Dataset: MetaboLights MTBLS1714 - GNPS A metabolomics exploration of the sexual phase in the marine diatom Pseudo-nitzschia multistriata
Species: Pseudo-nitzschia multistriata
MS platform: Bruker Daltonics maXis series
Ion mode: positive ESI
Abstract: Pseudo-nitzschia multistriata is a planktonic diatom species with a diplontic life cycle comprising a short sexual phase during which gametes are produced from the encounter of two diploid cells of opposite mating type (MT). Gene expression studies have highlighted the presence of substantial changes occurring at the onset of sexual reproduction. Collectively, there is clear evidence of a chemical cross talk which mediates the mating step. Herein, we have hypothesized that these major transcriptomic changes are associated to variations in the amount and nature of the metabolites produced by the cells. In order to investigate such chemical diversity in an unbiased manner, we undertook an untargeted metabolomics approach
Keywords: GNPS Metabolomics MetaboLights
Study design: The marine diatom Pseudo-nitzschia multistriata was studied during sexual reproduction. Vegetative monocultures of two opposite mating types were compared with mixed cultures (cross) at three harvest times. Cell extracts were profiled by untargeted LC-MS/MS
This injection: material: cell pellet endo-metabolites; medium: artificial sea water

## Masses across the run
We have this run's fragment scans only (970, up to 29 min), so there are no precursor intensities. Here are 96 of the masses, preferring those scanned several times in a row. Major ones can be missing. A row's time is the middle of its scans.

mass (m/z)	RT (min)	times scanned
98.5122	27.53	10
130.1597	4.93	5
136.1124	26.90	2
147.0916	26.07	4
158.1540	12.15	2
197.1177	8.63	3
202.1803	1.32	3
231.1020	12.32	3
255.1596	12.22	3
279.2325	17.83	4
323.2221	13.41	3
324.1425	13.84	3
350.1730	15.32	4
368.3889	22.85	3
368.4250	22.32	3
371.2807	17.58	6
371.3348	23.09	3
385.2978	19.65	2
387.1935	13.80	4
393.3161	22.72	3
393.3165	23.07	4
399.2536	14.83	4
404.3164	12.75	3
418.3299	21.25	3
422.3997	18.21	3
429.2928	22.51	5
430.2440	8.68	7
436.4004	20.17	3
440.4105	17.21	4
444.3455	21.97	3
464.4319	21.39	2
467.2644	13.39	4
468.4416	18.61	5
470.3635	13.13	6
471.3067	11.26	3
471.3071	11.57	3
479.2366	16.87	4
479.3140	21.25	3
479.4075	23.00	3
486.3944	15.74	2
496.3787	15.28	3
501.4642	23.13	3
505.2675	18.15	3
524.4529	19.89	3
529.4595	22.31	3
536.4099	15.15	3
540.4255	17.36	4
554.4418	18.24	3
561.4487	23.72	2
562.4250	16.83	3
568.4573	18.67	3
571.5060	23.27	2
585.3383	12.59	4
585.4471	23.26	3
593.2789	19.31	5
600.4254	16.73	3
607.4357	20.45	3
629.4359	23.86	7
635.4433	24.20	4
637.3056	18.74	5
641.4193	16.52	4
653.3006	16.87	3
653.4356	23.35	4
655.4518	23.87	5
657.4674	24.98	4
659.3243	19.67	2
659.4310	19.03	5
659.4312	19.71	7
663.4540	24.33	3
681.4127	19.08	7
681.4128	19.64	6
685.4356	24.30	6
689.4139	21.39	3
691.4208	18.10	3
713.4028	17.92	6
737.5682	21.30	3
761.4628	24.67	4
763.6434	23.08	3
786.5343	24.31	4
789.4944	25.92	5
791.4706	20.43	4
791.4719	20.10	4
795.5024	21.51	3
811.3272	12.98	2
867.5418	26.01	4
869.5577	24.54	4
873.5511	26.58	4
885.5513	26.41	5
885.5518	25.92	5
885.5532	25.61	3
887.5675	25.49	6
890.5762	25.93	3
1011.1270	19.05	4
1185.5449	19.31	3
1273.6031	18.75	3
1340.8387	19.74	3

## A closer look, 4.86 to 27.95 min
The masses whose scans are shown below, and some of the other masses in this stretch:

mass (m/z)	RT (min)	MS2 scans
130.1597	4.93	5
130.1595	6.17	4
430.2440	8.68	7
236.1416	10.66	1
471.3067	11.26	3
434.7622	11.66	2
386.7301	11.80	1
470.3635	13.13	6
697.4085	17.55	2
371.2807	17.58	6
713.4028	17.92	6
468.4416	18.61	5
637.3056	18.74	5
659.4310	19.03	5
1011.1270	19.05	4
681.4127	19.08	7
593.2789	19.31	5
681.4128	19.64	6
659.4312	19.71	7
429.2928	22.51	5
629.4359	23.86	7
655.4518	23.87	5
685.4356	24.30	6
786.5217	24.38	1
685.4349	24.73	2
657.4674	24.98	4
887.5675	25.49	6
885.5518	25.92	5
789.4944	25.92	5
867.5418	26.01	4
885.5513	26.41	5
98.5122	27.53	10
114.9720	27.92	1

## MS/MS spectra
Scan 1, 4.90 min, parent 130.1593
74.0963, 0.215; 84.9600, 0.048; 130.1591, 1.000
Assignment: The ion is C8H20N+. Confidence 0.95.
Fragment ions:
- 74.0963 = C4H12N+
- 130.1591 = C8H20N+ (precursor)

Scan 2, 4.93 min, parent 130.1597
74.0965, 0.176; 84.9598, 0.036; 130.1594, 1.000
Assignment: The ion is C8H20N+. A better scan would help confirm this. Confidence 0.92.
Fragment ions:
- 74.0965 = C4H12N+
- 130.1594 = C8H20N+ (precursor)

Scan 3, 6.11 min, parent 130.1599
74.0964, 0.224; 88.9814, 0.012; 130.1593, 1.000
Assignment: The ion is C8H20N+. Confidence 0.92.
Fragment ions:
- 74.0964 = C4H12N+
- 130.1593 = C8H20N+ (precursor)

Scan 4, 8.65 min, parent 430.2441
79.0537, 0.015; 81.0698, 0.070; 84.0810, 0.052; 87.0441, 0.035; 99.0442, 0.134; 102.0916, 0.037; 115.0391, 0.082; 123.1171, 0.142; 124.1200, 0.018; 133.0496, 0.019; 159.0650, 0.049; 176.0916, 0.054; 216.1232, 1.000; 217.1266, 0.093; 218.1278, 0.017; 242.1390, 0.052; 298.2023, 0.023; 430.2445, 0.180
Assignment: Likely COC(=O)CCC(=O)OCCN1C(C)(C)CC(OC(=O)CCC(=O)OC)CC1(C)C (C21H35NO8, [M+H]+). Confidence 0.78.
Candidates for C21H35NO8 [M+H]+, with the chance of each:
- COC(=O)CCC(=O)OCCN1C(C)(C)CC(OC(=O)CCC(=O)OC)CC1(C)C, p=0.78
- none of these, p=0.22
Fragment ions:
- 81.0698 = C6H9+
- 84.0810 = C5H10N+ tetrahydropyridinium (piperidine type)
- 99.0442 = C5H7O2+
- 115.0391 = C5H7O3+ (piece *C(=O)CCC(=O)OC)
- 123.1171 = C9H15+
- 159.0650 = C7H11O4+ (piece *CCOC(=O)CCC(=O)OC)
- 176.0916 = C7H14NO4+
- 216.1232 = C10H18NO4+
- 242.1390 = C12H20NO4+
- 430.2445 = C21H36NO8+ (precursor)

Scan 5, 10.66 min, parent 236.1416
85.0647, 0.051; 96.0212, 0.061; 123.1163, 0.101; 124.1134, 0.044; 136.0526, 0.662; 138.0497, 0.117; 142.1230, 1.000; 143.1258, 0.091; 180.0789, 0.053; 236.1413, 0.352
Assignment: Small ions: 142.1230 C8H16NO+. Formula: undetermined. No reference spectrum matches.

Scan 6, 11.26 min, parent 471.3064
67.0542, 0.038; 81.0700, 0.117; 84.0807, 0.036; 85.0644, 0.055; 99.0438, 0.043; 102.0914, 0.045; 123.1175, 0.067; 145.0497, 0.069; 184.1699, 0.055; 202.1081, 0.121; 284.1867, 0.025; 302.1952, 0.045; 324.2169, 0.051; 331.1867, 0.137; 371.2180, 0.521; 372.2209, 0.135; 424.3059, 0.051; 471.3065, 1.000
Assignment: Tentative composition C24H43N2O7+. A better scan would help confirm this. Confidence 0.72.
Fragment ions:
- 67.0542 = C5H7+
- 81.0700 = C6H9+
- 84.0807 = C5H10N+
- 85.0644 = C5H9O+
- 99.0438 = C5H7O2+
- 102.0914 = C5H12NO+
- 123.1175 = C9H15+
- 145.0497 = C6H9O4+
- 184.1699 = C11H22NO+
- 202.1081 = C9H16NO4+
- 284.1867 = C15H26NO4+
- 302.1952 = C15H28NO5+
- 324.2169 = C18H30NO4+
- 331.1867 = C15H27N2O6+
- 371.2180 = C18H31N2O6+
- 471.3065 = C24H43N2O7+ (precursor)

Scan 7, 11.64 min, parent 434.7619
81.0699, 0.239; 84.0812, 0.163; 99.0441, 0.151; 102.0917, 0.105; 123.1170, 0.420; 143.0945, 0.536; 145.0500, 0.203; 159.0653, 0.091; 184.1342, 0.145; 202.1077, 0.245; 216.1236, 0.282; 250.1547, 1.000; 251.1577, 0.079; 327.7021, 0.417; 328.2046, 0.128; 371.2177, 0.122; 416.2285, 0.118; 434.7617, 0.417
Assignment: Small ions: 123.1170 C9H15+, 102.0917 C5H12NO+, 84.0812 C5H10N+, 81.0699 C6H9+. Formula: undetermined. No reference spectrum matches.

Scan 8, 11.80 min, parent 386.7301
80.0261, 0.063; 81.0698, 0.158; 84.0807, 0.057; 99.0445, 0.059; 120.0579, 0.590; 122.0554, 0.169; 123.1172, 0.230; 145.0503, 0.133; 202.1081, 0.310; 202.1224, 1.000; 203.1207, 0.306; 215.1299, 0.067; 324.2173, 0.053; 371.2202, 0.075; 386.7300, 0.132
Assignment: Small ions: 123.1172 C9H15+, 99.0445 C5H7O2+, 84.0807 C5H10N+, 81.0698 C6H9+. Formula: undetermined. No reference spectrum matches.

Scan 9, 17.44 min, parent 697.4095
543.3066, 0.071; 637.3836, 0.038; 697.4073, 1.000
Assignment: [M+Na]+ of C42H58O7; a weak lead is CC(=O)OC1CC(C)(C)C(=C=CC(=CC=CC(C)=CC=CC=C(C)C=CC=C(C)C(=O)CC23OC2(C)CC(O)CC3(C)C)CO)C(C)(O)C1 or something close to it. Another ion of the same compound would help confirm this. Confidence 0.52.
Fragment ions:
- 543.3066 = C33H44NaO5+
- 637.3836 = C40H54NaO5+
- 697.4073 = C42H58NaO7+ (precursor)

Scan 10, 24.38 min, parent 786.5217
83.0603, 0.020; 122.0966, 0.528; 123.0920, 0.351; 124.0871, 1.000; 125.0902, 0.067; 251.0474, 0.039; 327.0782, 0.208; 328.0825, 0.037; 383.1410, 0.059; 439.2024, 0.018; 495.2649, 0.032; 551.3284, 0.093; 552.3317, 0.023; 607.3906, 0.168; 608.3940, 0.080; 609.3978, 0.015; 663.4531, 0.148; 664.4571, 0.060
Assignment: Small ions: 123.0920 C7H11N2+, 122.0966 C8H12N+. Formula: undetermined. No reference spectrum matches.

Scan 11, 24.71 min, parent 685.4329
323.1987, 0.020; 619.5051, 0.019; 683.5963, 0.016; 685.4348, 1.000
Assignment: Tentative composition C42H63NaO4P+. Another ion of the same compound would help confirm this.

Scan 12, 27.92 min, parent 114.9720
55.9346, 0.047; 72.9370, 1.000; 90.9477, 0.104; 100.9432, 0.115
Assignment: Likely inorganic or metal-containing ion. Confidence 0.80.

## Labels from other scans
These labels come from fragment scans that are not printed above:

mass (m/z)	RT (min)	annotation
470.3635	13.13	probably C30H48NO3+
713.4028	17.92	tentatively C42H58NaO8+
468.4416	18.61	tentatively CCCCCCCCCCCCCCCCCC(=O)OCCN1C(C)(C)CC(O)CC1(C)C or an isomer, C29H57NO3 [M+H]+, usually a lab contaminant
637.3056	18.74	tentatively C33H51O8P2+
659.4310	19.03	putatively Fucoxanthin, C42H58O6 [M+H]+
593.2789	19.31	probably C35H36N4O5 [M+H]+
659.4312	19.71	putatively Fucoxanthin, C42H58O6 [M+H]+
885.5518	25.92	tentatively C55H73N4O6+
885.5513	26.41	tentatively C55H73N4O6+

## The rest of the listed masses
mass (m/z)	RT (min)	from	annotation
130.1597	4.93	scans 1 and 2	C8H20N+
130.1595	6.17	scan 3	C8H20N+
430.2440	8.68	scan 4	likely COC(=O)CCC(=O)OCCN1C(C)(C)CC(OC(=O)CCC(=O)OC)CC1(C)C, C21H35NO8 [M+H]+, usually a lab contaminant
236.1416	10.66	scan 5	unknown
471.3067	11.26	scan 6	tentatively C24H43N2O7+
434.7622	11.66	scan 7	unknown
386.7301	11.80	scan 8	unknown
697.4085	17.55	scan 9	tentatively CC(=O)OC1CC(C)(C)C(=C=CC(=CC=CC(C)=CC=CC=C(C)C=CC=C(C)C(=O)CC23OC2(C)CC(O)CC3(C)C)CO)C(C)(O)C1 or an isomer, C42H58O7 [M+Na]+
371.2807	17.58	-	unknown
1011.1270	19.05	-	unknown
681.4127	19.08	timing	probably [M+Na]+ of the molecule that gives 659.4310 (putatively Fucoxanthin)
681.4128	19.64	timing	probably [M+Na]+ of the molecule that gives 659.4312 (putatively Fucoxanthin)
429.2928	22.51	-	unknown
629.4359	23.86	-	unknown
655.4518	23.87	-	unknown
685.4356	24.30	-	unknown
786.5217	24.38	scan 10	unknown
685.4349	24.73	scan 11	tentatively C42H63NaO4P+
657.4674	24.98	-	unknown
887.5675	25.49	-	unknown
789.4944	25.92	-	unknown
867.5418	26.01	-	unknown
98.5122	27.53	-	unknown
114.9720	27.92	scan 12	probably an inorganic or metal-containing ion

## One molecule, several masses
- At 19.03 min, 2 masses probably come from one molecule, putatively Fucoxanthin (C42H58O6): 659.4310 [M+H]+ and 681.4127 [M+Na]+.
- At 19.71 min, 2 masses probably come from one molecule, putatively Fucoxanthin (C42H58O6): 659.4312 [M+H]+ and 681.4128 [M+Na]+.